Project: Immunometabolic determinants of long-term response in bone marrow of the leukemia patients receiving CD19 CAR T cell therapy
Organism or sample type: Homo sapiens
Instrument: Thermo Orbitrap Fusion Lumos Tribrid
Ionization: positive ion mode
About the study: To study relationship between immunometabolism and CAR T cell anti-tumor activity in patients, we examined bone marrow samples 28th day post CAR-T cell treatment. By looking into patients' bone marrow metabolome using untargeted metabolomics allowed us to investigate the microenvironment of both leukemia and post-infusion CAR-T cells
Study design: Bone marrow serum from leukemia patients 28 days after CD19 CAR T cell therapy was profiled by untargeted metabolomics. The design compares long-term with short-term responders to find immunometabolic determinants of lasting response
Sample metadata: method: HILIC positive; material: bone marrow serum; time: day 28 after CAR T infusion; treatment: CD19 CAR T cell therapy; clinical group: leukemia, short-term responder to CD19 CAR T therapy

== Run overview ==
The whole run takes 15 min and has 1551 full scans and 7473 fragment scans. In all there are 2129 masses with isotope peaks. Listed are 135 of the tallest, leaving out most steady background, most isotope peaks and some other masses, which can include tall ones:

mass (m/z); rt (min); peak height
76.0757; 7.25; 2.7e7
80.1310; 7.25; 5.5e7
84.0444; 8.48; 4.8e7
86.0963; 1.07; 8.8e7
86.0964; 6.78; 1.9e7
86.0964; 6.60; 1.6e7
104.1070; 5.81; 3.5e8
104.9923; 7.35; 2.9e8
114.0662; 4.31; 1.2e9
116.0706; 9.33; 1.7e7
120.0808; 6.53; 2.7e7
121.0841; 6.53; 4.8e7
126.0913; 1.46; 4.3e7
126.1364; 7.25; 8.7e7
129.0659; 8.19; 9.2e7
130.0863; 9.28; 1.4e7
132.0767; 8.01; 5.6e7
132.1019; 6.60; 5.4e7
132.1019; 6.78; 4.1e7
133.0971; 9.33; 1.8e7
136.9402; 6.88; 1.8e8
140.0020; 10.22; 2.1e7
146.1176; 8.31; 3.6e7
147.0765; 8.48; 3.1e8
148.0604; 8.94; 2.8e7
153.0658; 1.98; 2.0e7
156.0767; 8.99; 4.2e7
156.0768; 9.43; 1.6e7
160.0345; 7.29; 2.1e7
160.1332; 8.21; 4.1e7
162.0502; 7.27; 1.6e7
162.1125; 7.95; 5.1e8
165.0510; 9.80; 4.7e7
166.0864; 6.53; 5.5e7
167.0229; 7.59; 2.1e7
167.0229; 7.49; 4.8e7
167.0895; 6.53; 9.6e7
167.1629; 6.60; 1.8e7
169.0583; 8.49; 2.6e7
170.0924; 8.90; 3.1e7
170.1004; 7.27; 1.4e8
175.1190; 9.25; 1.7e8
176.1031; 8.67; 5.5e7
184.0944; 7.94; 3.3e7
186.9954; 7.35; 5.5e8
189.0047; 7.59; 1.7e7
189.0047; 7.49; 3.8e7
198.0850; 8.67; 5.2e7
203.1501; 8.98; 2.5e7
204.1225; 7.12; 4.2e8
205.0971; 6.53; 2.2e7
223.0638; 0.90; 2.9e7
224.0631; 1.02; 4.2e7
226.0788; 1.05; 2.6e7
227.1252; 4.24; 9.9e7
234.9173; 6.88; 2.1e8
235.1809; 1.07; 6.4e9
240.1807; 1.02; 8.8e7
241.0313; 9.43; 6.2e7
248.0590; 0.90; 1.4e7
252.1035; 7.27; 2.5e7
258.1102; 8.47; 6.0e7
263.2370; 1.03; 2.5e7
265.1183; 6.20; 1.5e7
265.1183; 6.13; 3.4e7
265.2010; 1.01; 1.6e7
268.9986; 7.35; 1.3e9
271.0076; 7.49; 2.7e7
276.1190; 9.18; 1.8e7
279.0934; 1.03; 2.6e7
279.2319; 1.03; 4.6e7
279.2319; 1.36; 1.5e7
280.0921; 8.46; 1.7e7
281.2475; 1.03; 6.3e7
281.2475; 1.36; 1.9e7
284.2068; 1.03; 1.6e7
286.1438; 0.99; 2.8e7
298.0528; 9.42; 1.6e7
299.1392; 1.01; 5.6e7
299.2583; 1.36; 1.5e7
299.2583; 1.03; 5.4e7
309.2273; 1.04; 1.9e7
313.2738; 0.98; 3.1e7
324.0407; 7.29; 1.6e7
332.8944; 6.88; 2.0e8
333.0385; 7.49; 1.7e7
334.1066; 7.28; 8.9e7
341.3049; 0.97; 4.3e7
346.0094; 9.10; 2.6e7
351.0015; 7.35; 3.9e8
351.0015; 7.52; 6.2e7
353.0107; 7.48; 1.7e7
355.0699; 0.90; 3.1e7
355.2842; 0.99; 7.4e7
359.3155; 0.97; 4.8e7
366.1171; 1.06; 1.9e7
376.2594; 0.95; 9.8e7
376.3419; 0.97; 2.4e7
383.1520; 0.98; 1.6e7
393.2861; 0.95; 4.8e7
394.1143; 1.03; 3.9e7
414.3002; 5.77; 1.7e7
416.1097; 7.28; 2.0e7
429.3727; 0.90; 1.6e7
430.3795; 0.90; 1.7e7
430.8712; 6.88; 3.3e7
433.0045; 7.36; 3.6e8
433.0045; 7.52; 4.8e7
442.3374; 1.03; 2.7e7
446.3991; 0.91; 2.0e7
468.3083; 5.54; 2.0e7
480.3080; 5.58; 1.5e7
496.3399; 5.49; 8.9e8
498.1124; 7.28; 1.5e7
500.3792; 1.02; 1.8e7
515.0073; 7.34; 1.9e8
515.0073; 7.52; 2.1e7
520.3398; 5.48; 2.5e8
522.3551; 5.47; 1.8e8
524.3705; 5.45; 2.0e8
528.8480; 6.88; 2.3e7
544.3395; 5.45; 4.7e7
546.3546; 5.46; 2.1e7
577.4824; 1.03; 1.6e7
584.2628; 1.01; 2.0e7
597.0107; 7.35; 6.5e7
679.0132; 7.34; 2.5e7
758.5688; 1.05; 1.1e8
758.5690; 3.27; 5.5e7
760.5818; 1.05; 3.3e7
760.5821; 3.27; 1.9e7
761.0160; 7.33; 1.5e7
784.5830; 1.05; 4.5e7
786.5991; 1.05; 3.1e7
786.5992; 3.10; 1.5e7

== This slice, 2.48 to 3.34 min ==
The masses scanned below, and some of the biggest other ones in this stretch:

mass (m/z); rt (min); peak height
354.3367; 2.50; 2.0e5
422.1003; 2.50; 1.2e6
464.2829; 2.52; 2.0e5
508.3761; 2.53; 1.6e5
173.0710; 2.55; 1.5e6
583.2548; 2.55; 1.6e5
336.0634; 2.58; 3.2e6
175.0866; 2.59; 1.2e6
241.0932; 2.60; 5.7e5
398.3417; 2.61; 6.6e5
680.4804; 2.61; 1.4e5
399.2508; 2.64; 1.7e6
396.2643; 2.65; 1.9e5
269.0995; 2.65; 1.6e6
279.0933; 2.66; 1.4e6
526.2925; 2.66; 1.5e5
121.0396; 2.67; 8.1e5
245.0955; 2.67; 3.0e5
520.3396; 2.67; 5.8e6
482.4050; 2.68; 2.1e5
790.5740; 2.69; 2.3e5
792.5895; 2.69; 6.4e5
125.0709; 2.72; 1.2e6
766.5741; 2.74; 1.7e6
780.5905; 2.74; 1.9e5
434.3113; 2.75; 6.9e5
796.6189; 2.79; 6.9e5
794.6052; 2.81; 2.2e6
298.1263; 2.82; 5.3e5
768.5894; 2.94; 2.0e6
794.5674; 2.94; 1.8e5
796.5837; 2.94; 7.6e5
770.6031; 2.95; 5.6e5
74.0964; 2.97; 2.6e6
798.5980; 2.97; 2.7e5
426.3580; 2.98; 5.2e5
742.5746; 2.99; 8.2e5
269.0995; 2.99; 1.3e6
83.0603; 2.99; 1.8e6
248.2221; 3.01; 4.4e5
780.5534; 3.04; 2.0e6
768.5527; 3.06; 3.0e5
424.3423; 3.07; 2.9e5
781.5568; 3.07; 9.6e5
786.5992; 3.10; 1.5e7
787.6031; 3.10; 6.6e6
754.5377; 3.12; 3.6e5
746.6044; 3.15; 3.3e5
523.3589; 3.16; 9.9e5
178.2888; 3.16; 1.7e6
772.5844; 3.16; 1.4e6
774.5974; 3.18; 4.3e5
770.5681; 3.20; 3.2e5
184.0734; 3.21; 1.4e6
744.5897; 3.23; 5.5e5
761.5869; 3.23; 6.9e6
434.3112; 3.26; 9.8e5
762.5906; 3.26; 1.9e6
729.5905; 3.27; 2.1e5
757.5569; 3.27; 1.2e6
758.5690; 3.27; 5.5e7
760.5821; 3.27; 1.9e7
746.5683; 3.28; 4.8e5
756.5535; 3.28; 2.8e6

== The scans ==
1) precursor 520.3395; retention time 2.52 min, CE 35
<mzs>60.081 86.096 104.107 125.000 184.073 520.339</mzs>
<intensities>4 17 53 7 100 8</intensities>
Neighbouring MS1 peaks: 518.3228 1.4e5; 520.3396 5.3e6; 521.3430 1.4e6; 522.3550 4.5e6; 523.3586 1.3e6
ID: lysophosphatidylcholine; LPC 18:2; C26H50NO7P; [M+H]+.
Peak formulas, by exact mass: 86.096 C5H12N+ | 104.107 C5H14NO+ | 125.000 C2H6O4P+ | 184.073 C5H15NO4P+ | 520.339 precursor

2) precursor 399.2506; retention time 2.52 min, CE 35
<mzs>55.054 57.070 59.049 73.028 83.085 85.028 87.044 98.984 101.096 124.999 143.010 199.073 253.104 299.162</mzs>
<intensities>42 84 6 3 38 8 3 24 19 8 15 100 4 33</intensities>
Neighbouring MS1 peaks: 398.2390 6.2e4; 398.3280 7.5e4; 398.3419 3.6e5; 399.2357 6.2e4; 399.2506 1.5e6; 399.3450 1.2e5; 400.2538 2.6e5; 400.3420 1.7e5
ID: Tentatively Tri(butoxyethyl)phosphate, CCCCOCCOP(=O)(OCCOCCCC)OCCOCCCC (C18H39O7P, [M+H]+).
Peak formulas, by exact mass: 55.054 C4H7+ | 57.070 C4H9+ | 59.049 C3H7O+ | 83.085 C6H11+ | 85.028 C4H5O2+ | 98.984 H4O4P+ | 101.096 C6H13O+ | 124.999 C2H6O4P+ | 143.010 C2H8O5P+ | 199.073 C6H16O5P+
Possible structures for C18H39O7P [M+H]+ (probability): Tri(butoxyethyl)phosphate, CCCCOCCOP(=O)(OCCOCCCC)OCCOCCCC, p=0.54 | something else, p=0.46

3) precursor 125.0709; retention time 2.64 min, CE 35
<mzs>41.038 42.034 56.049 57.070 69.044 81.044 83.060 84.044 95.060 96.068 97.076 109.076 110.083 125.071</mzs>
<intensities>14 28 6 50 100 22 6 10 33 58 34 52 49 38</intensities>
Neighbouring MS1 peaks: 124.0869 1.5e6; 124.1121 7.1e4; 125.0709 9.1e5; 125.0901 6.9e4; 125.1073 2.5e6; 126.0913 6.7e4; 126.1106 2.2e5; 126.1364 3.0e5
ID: C6H9N2O+; most likely C6H8N2O as [M+H]+. No structure assigned. The spectrum may be mixed.
Peak formulas, by exact mass: 41.038 C3H5+ (loss of C3H4N2O) | 42.034 C2H4N+ (loss of C4H5NO) | 56.049 C3H6N+ (loss of C3H3NO) | 57.070 C4H9+ (loss of C2N2O) | 69.044 C3H5N2+ (loss of C3H4O) | 81.044 C4H5N2+ (loss of C2H4O) | 83.060 C4H7N2+ (loss of C2H2O) | 84.044 C4H6NO+ (loss of C2H3N) | 95.060 C5H7N2+ (loss of CH2O) | 97.076 C5H9N2+ (loss of CO) | 125.071 precursor
Possible structures (probability): Cn1cnc(CC=O)c1 as [M+H]+, p=0.09 | 1-(1H-imidazol-3-ium-3-yl)propan-2-one, CC(=O)C[n+]1cc[nH]c1 as [M+H]+, p=0.07 | something else, p=0.84

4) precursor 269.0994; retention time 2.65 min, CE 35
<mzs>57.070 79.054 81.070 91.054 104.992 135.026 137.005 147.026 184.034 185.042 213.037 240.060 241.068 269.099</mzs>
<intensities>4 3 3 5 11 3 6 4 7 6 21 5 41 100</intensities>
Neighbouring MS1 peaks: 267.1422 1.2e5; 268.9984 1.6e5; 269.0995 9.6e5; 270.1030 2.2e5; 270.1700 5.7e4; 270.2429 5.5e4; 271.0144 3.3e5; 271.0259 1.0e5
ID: Likely 2,4-Diethyl-thioxanthen-9-one, CCc1cc(CC)c2sc3ccccc3c(=O)c2c1 or a close isomer (C17H16OS, [M+H]+). Likely class: Benzothiophenes.
Peak formulas, by exact mass: 57.070 C4H9+ | 79.054 C6H7+ | 81.070 C6H9+ | 91.054 C7H7+ | 135.026 C8H7S+ | 137.005 C7H5OS+ | 147.026 C9H7S+ | 184.034 C12H8S+• | 185.042 C12H9S+ (loss of C5H8O) | 213.037 C13H9OS+ (loss of C4H8) | 240.060 C15H12OS+• | 241.068 C15H13OS+ (loss of C2H4) | 269.099 precursor
Possible structures for C17H16OS [M+H]+ (probability): 2,4-Diethyl-thioxanthen-9-one, CCc1cc(CC)c2sc3ccccc3c(=O)c2c1, p=0.44 | something else, p=0.56

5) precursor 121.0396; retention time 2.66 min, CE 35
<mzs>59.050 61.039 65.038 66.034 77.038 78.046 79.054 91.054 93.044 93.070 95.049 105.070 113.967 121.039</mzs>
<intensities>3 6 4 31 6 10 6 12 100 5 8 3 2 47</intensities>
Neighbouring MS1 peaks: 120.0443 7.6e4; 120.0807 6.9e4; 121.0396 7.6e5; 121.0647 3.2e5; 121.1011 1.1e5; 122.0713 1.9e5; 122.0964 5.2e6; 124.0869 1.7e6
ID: C6H5N2O+; most likely C6H4N2O as [M+H]+. No structure assigned.
Peak formulas, by exact mass: 66.034 C4H4N+ (loss of C2HNO) | 93.044 C5H5N2+ (loss of CO) | 121.039 precursor

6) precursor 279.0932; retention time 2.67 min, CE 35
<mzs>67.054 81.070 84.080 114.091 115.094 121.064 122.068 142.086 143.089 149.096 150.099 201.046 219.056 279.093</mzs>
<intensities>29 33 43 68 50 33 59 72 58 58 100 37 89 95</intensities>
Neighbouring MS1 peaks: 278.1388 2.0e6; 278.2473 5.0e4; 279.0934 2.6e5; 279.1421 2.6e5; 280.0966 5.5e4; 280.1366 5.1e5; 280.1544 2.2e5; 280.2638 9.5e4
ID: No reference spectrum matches. No confident formula. Mass differences fit C6H6 to 201.046. Small ions: 142.086 C7H12NO2+, 121.064 C8H9O+, 114.091 C6H12NO+, 84.080 C5H10N+, 81.070 C6H9+, 67.054 C5H7+. Often a marker: 84.080 (lysine or pipecolate immonium); isomers are possible. The spectrum may be mixed.

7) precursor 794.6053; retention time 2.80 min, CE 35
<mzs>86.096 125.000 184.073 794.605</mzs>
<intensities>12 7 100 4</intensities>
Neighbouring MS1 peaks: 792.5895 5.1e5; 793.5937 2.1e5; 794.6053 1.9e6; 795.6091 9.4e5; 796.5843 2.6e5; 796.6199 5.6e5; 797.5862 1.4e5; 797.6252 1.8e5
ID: Lipid: PC O-38:5 (C46H84NO7P, [M+H]+).
Peak formulas, by exact mass: 86.096 C5H12N+ | 125.000 C2H6O4P+ | 184.073 C5H15NO4P+ | 794.605 precursor

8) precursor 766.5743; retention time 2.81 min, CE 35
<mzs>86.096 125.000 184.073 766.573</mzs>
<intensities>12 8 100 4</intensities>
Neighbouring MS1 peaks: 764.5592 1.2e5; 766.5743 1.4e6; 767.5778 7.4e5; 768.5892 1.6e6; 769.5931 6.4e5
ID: Level 3: PC O-36:5 | C44H80NO7P | [M+H]+. Only the total of carbons and double bonds is known.
Peak formulas, by exact mass: 86.096 C5H12N+ | 125.000 C2H6O4P+ | 184.073 C5H15NO4P+ | 766.573 precursor

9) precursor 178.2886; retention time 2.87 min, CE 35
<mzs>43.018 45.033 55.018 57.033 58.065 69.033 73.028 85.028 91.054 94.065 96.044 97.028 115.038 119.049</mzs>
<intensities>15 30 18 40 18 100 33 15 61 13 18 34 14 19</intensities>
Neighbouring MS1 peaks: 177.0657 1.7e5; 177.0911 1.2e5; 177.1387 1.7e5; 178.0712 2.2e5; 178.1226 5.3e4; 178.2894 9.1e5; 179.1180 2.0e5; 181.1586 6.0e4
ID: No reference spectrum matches. No confident formula.

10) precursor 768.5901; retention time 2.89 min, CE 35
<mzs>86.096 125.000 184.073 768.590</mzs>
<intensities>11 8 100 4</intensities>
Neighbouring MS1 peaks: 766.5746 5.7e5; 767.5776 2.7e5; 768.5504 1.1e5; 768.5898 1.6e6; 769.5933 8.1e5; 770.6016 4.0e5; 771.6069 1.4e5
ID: Level 3: PC O-36:4 | C44H82NO7P | [M+H]+. Sum composition; the individual chains are not resolved.
Peak formulas, by exact mass: 86.096 C5H12N+ | 125.000 C2H6O4P+ | 184.073 C5H15NO4P+ | 768.590 precursor

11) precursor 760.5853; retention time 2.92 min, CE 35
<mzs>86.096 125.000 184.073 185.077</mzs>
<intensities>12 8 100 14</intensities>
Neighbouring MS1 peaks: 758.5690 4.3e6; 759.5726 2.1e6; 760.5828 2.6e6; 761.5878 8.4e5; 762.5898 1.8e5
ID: Level 3: PC 34:1 | C42H82NO8P | [M+H]+. Sum composition; the individual chains are not resolved.
Peak formulas, by exact mass: 86.096 C5H12N+ | 125.000 C2H6O4P+ | 184.073 C5H15NO4P+

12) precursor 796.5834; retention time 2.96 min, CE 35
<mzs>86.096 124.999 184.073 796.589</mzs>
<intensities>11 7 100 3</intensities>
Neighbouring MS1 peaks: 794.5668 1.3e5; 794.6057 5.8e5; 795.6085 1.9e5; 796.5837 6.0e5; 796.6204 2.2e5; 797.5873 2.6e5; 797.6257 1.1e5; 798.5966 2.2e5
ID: Composition C45H83NO8P+; not identified further. Likely class: Glycerophospholipids.
Peak formulas, by exact mass: 86.096 C5H12N+ | 124.999 C2H6O4P+ | 184.073 C5H15NO4P+ | 796.589 precursor

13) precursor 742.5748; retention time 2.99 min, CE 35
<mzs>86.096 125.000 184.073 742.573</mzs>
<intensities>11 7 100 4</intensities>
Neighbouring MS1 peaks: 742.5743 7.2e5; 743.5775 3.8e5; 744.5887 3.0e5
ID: Likely the lipid PC O-34:3 (C42H80NO7P, [M+H]+).
Peak formulas, by exact mass: 86.096 C5H12N+ | 125.000 C2H6O4P+ | 184.073 C5H15NO4P+ | 742.573 precursor

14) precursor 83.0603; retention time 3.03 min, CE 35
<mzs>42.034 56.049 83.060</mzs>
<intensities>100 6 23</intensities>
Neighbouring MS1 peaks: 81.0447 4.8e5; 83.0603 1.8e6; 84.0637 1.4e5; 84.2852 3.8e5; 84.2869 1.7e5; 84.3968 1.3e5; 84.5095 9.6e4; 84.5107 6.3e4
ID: Composition C4H7N2+; not identified further.
Peak formulas, by exact mass: 42.034 C2H4N+ (loss of C2H3N) | 56.049 C3H6N+ (loss of HCN) | 83.060 precursor

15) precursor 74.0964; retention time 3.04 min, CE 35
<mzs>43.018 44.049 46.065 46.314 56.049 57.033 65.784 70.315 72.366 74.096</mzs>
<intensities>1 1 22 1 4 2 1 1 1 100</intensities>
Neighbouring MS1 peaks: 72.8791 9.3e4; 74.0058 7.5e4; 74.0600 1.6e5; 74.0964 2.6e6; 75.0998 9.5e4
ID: Composition C4H12N+; not identified further. Likely class: Organonitrogen compounds. May be an in-source fragment.
Peak formulas, by exact mass: 44.049 C2H6N+ (loss of C2H6) | 46.065 C2H8N+ (loss of C2H4) | 74.096 precursor

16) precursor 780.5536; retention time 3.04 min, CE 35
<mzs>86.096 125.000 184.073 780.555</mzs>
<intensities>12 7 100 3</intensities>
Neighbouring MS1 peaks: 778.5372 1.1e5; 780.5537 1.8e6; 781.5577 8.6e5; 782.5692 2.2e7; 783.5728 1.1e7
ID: C44H79NO8P+; most likely C44H78NO8P as [M+H]+. No structure assigned. Likely class: Glycerophospholipids.
Peak formulas, by exact mass: 86.096 C5H12N+ | 125.000 C2H6O4P+ | 184.073 C5H15NO4P+ | 780.555 precursor

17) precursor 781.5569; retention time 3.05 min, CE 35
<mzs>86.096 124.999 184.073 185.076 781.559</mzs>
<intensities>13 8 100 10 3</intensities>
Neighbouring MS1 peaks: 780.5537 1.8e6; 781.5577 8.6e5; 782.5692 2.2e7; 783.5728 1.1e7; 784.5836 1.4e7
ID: Lipid PC 36:5 (C44H78NO8P, [M+H]+); chains and positions are not fixed. The selected precursor is its M+1 isotope peak.

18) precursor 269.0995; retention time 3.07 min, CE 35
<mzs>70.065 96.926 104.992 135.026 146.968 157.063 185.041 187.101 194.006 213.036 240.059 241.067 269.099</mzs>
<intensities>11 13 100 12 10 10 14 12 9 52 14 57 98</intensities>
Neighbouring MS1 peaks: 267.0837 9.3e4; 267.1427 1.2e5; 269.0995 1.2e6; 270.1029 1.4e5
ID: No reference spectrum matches. No confident formula. Mass differences fit C2H4 to 241.067, C4H8 to 213.036. Small ions: 70.065 C4H8N+.

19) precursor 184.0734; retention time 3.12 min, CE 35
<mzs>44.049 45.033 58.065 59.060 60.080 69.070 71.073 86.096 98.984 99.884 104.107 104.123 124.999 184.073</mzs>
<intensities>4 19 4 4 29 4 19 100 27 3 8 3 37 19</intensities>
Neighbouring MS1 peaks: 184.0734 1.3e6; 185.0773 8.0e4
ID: Composition C5H15NO4P+; not identified further. May be an in-source fragment.
Peak formulas, by exact mass: 44.049 C2H6N+ | 45.033 C2H5O+ | 60.080 C3H10N+ | 69.070 C5H9+ | 86.096 C5H12N+ (loss of H3PO4) | 98.984 H4O4P+ (loss of C5H11N) | 104.107 C5H14NO+ (loss of HPO3) | 124.999 C2H6O4P+ (loss of C3H9N) | 184.073 precursor

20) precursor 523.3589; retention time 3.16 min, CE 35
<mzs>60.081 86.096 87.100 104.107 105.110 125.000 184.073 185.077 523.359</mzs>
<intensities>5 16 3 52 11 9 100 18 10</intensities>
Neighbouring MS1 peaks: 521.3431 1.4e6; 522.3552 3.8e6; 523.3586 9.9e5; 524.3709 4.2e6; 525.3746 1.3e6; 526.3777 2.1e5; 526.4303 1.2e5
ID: Composition C26H53NO7P+; not identified further. The selected precursor is its M+1 isotope peak.

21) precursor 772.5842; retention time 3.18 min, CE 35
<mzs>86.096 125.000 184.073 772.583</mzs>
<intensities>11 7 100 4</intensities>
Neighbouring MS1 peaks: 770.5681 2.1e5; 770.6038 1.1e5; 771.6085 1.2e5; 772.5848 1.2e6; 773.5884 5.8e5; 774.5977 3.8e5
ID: C43H83NO8P+; most likely C43H82NO8P as [M+H]+. No structure assigned.
Peak formulas, by exact mass: 86.096 C5H12N+ | 125.000 C2H6O4P+ | 184.073 C5H15NO4P+ | 772.583 precursor

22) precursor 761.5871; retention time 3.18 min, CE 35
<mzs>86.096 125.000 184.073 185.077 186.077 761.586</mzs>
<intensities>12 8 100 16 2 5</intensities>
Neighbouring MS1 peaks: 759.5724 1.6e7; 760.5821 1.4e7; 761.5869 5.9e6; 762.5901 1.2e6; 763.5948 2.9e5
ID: Likely the lipid PC 34:1 (C42H82NO8P, [M+H]+). The selected precursor is its M+1 isotope peak.

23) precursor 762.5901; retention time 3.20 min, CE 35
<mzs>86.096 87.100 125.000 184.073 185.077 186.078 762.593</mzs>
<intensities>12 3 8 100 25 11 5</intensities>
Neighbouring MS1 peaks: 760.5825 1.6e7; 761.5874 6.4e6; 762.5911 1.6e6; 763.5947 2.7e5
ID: Likely the lipid PC 34:1 (C42H82NO8P, [M+H]+). The selected precursor is its M+2 isotope peak.

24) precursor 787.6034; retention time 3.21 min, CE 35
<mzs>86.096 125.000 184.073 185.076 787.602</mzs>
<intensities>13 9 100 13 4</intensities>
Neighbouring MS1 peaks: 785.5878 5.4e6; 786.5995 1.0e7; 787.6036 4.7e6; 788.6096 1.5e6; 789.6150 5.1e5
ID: Composition C44H85NO8P+; not identified further. Likely class: Glycerophospholipids. The selected precursor is its M+1 isotope peak.

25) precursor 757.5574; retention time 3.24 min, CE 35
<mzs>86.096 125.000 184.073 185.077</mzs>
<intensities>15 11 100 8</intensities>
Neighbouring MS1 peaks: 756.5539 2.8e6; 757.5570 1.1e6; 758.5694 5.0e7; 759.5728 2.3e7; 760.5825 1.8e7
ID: Lipid PC 34:3 (C42H78NO8P, [M+H]+); chains and positions are not fixed. The selected precursor is its M+1 isotope peak.

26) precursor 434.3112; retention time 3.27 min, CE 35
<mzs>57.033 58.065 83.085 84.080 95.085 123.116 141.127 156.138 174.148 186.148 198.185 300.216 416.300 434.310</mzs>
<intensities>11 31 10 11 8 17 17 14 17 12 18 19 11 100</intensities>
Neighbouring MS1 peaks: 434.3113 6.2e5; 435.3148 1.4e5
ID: C22H44NO7+; most likely C22H43NO7 as [M+H]+. No structure assigned.
Peak formulas, by exact mass: 57.033 C3H5O+ | 58.065 C3H8N+ | 83.085 C6H11+ | 84.080 C5H10N+ | 95.085 C7H11+ | 123.116 C9H15+ | 141.127 C9H17O+ | 156.138 C9H18NO+ | 174.148 C9H20NO2+ | 186.148 C10H20NO2+ | 198.185 C12H24NO+ | 300.216 C16H30NO4+ | 416.300 C22H42NO6+ (loss of H2O) | 434.310 precursor
Possible structures for C22H43NO7 [M+H]+ (probability): CCC1OC(=O)C(C)C(O)C(C)C(O)C(C)(O)CC(C)CN(C)C(C)C(O)C1(C)O, p=0.14 | CCC1OC(=O)C(C)C(O)C(C)C(O)C(C)(O)CC(C)CNC(C)C(OC)C1(C)O, p=0.07 | something else, p=0.79

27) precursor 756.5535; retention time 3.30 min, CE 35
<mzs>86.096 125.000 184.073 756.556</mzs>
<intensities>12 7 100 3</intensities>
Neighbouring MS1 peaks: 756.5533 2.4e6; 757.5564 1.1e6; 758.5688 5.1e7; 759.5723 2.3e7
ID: Level 3: PC 34:3 | C42H78NO8P | [M+H]+.
Peak formulas, by exact mass: 86.096 C5H12N+ | 125.000 C2H6O4P+ | 184.073 C5H15NO4P+ | 756.556 precursor

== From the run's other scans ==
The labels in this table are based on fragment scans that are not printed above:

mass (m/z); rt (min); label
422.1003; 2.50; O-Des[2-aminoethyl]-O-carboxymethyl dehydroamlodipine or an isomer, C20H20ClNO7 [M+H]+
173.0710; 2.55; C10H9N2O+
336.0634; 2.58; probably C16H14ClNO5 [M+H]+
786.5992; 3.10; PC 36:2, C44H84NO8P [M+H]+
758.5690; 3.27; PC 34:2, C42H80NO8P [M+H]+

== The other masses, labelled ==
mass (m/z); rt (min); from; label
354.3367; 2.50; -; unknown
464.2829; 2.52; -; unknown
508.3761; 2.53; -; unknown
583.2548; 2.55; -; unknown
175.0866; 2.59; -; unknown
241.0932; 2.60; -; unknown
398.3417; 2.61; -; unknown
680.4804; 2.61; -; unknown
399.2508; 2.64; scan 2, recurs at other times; tentatively Tri(butoxyethyl)phosphate, C18H39O7P [M+H]+, usually a lab contaminant (perhaps background, or a peak's tail)
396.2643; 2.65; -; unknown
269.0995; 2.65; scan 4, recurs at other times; likely 2,4-Diethyl-thioxanthen-9-one or an isomer, C17H16OS [M+H]+, usually a lab contaminant (perhaps background, or a peak's tail)
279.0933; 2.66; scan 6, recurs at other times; unknown (perhaps background, or a peak's tail)
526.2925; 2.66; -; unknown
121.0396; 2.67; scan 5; probably C6H4N2O [M+H]+
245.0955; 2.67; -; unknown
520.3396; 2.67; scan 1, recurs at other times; LPC 18:2, C26H50NO7P [M+H]+ (perhaps background, or a peak's tail)
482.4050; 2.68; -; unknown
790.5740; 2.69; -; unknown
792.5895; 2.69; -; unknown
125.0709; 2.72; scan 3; probably C6H8N2O [M+H]+ (the spectrum may be mixed)
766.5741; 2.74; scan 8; PC O-36:5, C44H80NO7P [M+H]+
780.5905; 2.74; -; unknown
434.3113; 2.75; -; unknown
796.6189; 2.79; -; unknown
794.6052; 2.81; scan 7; PC O-38:5, C46H84NO7P [M+H]+
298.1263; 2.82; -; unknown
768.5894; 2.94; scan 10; PC O-36:4, C44H82NO7P [M+H]+
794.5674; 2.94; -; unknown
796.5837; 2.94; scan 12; C45H83NO8P+
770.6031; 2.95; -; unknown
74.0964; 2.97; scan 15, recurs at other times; C4H12N+ (perhaps background, or a peak's tail)
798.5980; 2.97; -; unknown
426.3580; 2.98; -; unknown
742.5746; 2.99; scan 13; likely PC O-34:3, C42H80NO7P [M+H]+
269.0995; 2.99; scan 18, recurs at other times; unknown (perhaps background, or a peak's tail)
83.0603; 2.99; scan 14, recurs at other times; C4H7N2+ (perhaps background, or a peak's tail)
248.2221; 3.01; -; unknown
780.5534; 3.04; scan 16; probably C44H78NO8P [M+H]+
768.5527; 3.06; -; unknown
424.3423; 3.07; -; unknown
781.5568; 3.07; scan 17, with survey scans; probably an isotope peak of 780.5534
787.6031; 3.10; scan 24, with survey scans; probably an isotope peak of 786.5992
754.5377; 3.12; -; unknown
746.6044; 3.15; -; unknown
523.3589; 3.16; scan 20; perhaps an isotope peak of C26H53NO7P+
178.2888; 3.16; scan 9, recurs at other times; unknown (perhaps background, or a peak's tail)
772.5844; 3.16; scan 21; probably C43H82NO8P [M+H]+
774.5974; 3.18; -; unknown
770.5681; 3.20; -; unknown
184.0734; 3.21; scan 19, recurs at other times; C5H15NO4P+ (perhaps background, or a peak's tail)
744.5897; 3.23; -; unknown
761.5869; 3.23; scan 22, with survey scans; probably an isotope peak of 760.5821
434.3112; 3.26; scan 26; probably C22H43NO7 [M+H]+
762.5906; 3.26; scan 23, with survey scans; probably an isotope peak of 760.5821
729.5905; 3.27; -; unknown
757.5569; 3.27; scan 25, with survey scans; probably an isotope peak of 756.5535
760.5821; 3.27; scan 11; PC 34:1, C42H82NO8P [M+H]+
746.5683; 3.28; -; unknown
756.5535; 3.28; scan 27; PC 34:3, C42H78NO8P [M+H]+